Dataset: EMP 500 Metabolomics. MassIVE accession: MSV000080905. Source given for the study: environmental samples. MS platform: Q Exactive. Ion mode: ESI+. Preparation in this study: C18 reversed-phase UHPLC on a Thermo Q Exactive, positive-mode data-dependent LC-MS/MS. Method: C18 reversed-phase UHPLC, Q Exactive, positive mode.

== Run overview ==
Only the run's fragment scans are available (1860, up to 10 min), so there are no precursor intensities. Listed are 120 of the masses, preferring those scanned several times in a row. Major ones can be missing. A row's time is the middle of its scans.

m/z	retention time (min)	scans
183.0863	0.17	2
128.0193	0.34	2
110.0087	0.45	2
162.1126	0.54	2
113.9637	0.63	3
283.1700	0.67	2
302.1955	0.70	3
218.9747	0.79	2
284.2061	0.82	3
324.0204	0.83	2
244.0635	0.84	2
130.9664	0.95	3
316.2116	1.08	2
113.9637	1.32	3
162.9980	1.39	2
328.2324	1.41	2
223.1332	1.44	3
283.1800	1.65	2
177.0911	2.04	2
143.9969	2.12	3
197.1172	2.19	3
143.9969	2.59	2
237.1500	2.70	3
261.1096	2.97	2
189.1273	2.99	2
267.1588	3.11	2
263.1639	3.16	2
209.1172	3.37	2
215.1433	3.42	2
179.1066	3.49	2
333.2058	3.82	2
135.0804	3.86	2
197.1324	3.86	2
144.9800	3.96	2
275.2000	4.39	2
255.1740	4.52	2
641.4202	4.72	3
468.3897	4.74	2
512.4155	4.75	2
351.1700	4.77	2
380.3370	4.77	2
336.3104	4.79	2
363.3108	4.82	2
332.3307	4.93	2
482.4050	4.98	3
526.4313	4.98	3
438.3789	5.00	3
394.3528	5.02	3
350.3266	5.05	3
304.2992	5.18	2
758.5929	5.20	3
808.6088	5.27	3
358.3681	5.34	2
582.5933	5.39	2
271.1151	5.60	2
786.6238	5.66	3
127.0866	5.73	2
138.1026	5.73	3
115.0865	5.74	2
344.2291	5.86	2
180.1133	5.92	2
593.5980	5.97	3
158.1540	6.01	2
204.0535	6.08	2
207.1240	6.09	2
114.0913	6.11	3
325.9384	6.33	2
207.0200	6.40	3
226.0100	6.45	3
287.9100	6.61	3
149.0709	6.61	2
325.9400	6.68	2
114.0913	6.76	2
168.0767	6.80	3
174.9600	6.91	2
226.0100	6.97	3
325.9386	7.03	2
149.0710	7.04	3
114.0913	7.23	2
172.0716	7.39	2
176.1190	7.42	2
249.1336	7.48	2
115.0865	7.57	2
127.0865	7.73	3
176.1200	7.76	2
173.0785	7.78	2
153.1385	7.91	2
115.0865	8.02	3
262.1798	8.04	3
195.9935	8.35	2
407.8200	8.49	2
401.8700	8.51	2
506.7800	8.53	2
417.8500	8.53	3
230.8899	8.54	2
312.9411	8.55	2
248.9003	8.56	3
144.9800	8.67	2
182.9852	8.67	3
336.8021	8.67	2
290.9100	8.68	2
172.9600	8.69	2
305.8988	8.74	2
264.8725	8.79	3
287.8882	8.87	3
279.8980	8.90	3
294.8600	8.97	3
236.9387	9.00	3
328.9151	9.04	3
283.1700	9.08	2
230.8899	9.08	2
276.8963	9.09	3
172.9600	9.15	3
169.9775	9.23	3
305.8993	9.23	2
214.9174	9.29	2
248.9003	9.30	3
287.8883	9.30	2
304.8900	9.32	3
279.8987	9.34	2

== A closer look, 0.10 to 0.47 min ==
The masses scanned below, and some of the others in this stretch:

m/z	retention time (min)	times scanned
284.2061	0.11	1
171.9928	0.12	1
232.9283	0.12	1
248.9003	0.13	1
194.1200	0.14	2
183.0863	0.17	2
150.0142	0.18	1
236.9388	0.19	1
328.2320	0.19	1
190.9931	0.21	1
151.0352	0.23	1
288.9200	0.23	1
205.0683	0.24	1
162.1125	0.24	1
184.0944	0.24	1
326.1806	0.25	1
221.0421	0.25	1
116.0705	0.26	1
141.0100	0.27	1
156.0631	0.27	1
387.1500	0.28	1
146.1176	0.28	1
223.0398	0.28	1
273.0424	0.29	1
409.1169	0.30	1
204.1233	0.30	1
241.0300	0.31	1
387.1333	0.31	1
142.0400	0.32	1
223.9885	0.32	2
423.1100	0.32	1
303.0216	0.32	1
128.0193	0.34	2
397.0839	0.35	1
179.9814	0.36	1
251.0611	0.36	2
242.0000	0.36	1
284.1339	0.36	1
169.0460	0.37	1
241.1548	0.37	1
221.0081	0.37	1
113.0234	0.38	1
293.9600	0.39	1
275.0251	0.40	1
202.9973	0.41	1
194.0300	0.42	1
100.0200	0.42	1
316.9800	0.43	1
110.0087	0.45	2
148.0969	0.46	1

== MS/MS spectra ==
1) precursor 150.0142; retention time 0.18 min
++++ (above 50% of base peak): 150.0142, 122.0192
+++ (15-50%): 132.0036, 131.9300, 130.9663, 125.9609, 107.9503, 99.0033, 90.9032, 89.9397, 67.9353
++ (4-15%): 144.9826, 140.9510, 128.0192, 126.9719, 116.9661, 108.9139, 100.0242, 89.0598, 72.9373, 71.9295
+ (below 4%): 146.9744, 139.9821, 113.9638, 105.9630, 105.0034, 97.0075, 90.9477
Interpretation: Likely inorganic or metal-containing ion. A better scan would help confirm this.

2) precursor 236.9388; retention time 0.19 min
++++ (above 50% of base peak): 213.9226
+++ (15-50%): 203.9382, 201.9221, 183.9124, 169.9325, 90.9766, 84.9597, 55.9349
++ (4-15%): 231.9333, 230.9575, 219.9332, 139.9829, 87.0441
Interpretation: Likely inorganic or metal-containing ion.

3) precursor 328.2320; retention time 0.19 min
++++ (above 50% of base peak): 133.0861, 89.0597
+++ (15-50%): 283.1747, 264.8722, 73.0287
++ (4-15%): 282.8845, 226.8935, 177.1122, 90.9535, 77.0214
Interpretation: [M+NH4]+ of C14H30O7; best candidate, uncertain: CCOCCOCCOCCOCCOCCOCCO. Class: Organooxygen compounds.
Ranked candidates for C14H30O7 [M+NH4]+: CCOCCOCCOCCOCCOCCOCCO, p=59%; something else, p=41%
Peak assignments: 73.0287 C3H5O2+; 89.0597 C4H9O2+; 133.0861 C6H13O3+; 177.1122 C8H17O4+; 283.1747 C12H27O7+ loss of C2H7N

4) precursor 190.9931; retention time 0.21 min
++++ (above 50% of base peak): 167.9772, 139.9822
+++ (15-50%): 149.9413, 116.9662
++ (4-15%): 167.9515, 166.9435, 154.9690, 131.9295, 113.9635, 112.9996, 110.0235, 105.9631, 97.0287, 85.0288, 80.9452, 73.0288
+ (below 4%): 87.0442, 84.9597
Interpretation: Likely inorganic or metal-containing ion.

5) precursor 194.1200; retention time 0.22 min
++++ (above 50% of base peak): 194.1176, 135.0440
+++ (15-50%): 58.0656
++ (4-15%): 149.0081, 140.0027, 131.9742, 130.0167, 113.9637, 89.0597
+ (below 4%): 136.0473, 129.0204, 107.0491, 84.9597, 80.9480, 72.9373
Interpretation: Fragments with one fitting formula: 89.0597 C4H9O2+, 58.0656 C3H8N+.

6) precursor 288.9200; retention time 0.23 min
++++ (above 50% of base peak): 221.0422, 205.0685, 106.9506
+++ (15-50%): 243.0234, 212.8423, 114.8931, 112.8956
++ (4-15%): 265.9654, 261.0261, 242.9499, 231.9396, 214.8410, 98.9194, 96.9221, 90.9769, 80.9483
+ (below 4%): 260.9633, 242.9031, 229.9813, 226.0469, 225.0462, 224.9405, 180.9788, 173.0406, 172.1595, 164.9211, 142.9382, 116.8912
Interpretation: Likely inorganic or metal-containing ion.

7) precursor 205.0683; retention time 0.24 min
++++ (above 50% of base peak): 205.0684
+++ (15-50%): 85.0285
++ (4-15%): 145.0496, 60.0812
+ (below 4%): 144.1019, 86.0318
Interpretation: [M+Na]+ of C6H14O6; a weak lead is Mannitol, OCC(O)C(O)C(O)C(O)CO or something close to it. Class: Organooxygen compounds.
Peak assignments: 85.0285 C4H5O2+; 145.0496 C6H9O4+; 205.0684 precursor

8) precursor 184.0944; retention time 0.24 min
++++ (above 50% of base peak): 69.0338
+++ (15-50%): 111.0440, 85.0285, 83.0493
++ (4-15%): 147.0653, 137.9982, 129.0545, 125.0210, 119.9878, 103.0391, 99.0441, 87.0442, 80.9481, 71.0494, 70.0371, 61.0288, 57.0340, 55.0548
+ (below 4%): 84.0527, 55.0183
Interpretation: C7H15NNaO3+; most likely C7H15NO3 as [M+Na]+. No structure assigned. Another ion of the same compound would help confirm this.
Peak assignments: 55.0548 C4H7+ loss of C3H8NNaO3; 57.0340 C3H5O+ loss of C4H10NNaO2; 61.0288 C2H5O2+ loss of C5H10NNaO; 69.0338 C4H5O+; 71.0494 C4H7O+ loss of C3H8NNaO2; 83.0493 C5H7O+; 85.0285 C4H5O2+; 87.0442 C4H7O2+ loss of C3H8NNaO; 99.0441 C5H7O2+; 103.0391 C4H7O3+ loss of C3H8NNa; 111.0440 C6H7O2+; 125.0210 C4H6NaO3+ loss of C3H9N; 129.0545 C6H9O3+

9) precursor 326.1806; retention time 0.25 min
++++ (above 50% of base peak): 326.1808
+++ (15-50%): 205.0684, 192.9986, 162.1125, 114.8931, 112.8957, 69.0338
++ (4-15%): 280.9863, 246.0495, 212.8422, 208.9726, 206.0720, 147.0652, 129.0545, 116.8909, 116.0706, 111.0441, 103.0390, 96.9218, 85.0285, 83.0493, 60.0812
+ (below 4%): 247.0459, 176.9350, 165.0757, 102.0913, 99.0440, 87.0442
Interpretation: Fragments with one fitting formula: 116.0706 C5H10NO2+, 103.0390 C4H7O3+, 87.0442 C4H7O2+, 85.0285 C4H5O2+, 83.0493 C5H7O+, 69.0338 C4H5O+, 60.0812 C3H10N+. Often a marker: 85.0285 (the acylcarnitine marker); isomers are possible.

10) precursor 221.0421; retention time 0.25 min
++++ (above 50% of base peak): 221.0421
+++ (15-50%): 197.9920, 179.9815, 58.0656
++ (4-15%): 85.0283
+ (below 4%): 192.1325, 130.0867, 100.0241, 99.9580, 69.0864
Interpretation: Appears at about the same time as scan 7, and together they fit one molecule, C6H14O6, as [M+Na]+ there and [M+K]+ here. Going by this scan only: Fragments with one fitting formula: 85.0283 C4H5O2+, 58.0656 C3H8N+.

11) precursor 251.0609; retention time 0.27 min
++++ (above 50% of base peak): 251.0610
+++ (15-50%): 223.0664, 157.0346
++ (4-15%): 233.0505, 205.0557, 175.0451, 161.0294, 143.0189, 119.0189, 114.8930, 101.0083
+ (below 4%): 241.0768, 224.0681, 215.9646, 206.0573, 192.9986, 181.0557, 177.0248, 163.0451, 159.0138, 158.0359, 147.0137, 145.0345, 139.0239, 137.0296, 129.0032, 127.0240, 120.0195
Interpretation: Precursor loses H2O to 233.0505, CO to 223.0664, CH2O2 to 205.0557, C5H8O4 to 119.0189.

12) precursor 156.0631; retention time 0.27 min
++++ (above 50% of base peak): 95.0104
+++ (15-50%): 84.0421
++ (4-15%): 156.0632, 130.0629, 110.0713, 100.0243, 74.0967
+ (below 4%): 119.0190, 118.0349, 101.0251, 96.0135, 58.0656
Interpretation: C5H11NNaO3+; most likely C5H11NO3 as [M+Na]+. No structure assigned.
Peak assignments: 84.0421 C2H7NNaO+ loss of C3H4O2; 95.0104 C3H4NaO2+ loss of C2H7NO; 156.0632 precursor

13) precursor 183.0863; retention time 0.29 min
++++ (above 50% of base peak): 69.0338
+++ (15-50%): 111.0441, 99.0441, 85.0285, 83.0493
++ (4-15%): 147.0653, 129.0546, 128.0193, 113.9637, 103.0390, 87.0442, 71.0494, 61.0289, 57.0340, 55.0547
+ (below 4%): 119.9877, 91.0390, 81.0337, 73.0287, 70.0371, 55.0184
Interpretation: Comes out with scan 7, and the two masses fit one molecule, C6H14O6, as [M+Na]+ there and [M+H]+ here. Level 3: C6H14O6 | [M+H]+ | Mannitol or isomer | OCC(O)C(O)C(O)C(O)CO. (Organooxygen compounds).
Peak assignments: 55.0184 C3H3O+; 55.0547 C4H7+; 57.0340 C3H5O+; 61.0289 C2H5O2+ loss of C4H10O4; 69.0338 C4H5O+; 71.0494 C4H7O+; 73.0287 C3H5O2+; 81.0337 C5H5O+; 83.0493 C5H7O+; 85.0285 C4H5O2+; 87.0442 C4H7O2+; 91.0390 C3H7O3+ loss of C3H8O3; 99.0441 C5H7O2+; 103.0390 C4H7O3+; 111.0441 C6H7O2+; 129.0546 C6H9O3+ loss of 3 H2O; 147.0653 C6H11O4+ loss of 2 H2O

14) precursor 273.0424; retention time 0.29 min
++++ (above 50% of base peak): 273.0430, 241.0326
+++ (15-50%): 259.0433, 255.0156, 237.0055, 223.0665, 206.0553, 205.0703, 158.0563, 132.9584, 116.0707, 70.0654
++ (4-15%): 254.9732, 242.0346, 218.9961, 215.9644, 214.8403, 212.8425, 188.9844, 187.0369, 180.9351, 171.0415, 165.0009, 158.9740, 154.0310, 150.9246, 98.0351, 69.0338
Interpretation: Fragments with one fitting formula: 70.0654 C4H8N+, 69.0338 C4H5O+. Often a marker: 70.0654 (proline immonium); isomers are possible.

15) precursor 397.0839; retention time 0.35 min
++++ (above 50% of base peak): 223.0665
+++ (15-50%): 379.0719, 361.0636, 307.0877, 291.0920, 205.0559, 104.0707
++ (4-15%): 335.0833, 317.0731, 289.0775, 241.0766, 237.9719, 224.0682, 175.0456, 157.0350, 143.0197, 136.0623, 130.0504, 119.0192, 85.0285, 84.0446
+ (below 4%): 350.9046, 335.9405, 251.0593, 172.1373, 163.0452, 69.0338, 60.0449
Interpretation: Precursor loses 2 H2O to 361.0636. Fragments with one fitting formula: 104.0707 C4H10NO2+, 84.0446 C4H6NO+. Formula candidates: C18H16F3N2O3S+, score 0.49.

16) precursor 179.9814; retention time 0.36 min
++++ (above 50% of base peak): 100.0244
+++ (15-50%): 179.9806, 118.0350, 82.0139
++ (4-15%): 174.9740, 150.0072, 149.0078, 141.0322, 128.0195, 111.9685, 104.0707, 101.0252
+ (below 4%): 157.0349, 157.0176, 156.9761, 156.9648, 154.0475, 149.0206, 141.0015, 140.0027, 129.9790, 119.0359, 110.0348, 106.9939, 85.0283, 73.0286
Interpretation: Precursor loses SO3 to 100.0244.

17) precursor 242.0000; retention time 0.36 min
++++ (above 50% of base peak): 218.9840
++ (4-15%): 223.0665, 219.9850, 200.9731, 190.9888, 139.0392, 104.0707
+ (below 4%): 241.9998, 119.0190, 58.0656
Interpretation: Likely inorganic or metal-containing ion.

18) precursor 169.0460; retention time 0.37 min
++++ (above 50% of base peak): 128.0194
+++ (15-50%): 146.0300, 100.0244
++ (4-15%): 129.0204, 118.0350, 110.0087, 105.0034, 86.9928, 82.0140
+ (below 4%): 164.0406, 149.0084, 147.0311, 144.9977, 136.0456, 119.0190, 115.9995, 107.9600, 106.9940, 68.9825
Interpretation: Likely magnesium adduct ion: MgC5H9N2O3+.

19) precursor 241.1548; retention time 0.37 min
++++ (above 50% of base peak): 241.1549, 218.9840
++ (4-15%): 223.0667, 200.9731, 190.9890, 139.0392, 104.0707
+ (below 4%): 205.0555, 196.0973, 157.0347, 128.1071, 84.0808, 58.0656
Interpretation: Ion formula probably C12H21N2O3+. Another ion of the same compound would help confirm this.

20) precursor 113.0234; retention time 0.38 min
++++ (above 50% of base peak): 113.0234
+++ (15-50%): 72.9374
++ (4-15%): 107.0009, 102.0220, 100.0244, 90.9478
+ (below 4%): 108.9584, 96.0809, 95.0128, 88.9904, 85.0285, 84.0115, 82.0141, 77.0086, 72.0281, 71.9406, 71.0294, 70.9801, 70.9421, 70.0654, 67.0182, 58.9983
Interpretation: Ion formula C5H5O3+; adduct and structure open. A better scan would help confirm this.

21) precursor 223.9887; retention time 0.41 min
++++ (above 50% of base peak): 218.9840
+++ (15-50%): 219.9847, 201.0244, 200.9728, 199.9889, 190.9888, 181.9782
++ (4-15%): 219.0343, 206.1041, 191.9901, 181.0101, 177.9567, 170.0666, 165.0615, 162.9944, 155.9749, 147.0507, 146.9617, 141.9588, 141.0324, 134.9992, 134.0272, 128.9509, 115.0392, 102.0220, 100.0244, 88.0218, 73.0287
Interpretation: Likely inorganic or metal-containing ion. A better scan would help confirm this.

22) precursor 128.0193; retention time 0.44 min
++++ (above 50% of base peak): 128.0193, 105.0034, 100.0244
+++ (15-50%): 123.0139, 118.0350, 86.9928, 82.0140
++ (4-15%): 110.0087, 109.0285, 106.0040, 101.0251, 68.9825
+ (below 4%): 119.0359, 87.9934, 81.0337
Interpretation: Likely magnesium adduct ion: MgC3H6NO3+.

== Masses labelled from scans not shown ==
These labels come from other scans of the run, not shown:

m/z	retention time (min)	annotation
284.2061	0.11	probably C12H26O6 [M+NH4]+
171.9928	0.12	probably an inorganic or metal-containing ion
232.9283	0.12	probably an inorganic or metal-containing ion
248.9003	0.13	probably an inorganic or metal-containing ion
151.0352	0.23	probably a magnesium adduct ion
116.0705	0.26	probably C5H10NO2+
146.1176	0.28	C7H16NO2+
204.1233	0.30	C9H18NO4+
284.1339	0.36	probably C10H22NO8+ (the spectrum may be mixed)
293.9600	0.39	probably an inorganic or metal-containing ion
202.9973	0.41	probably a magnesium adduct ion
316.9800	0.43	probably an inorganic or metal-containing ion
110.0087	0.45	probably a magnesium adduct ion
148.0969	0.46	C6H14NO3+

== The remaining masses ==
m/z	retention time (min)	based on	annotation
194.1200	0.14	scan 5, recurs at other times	unlabelled (perhaps background, or a peak's tail)
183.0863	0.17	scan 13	tentatively Mannitol or an isomer, C6H14O6 [M+H]+
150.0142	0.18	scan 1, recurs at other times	probably an inorganic or metal-containing ion (perhaps background, or a peak's tail)
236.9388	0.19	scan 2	probably an inorganic or metal-containing ion
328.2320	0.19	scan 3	tentatively CCOCCOCCOCCOCCOCCOCCO, C14H30O7 [M+NH4]+, usually a lab contaminant
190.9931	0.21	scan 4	probably an inorganic or metal-containing ion
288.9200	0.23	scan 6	probably an inorganic or metal-containing ion
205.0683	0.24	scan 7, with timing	probably [M+Na]+ of the molecule that gives 183.0863 (tentatively Mannitol or an isomer)
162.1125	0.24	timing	probably [M+H]+ of the molecule that gives 184.0944 (C7H15NO3)
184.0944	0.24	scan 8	probably C7H15NO3 [M+Na]+
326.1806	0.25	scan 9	unlabelled
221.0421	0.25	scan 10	unlabelled
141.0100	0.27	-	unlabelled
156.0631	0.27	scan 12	probably C5H11NO3 [M+Na]+
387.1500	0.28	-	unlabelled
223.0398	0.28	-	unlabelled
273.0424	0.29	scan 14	unlabelled
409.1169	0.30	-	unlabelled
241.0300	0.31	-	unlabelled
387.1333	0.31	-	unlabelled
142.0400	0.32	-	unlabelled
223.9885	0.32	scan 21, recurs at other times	probably an inorganic or metal-containing ion (perhaps background, or a peak's tail)
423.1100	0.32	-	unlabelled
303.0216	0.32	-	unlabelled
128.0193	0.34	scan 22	probably a magnesium adduct ion
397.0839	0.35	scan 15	unlabelled
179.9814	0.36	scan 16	unlabelled
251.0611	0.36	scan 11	unlabelled
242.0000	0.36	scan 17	probably an inorganic or metal-containing ion
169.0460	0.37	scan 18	probably a magnesium adduct ion
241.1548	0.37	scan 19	tentatively C12H21N2O3+
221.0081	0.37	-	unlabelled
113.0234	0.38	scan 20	probably C5H5O3+
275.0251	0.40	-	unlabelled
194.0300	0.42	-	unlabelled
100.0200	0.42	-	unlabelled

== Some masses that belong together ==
- At 0.17 min, 2 masses probably come from one molecule, tentatively Mannitol or an isomer (C6H14O6): 183.0863 [M+H]+ and 205.0683 [M+Na]+.
- At 0.24 min, 2 masses probably come from one molecule, C7H15NO3: 184.0944 [M+Na]+ and 162.1125 [M+H]+.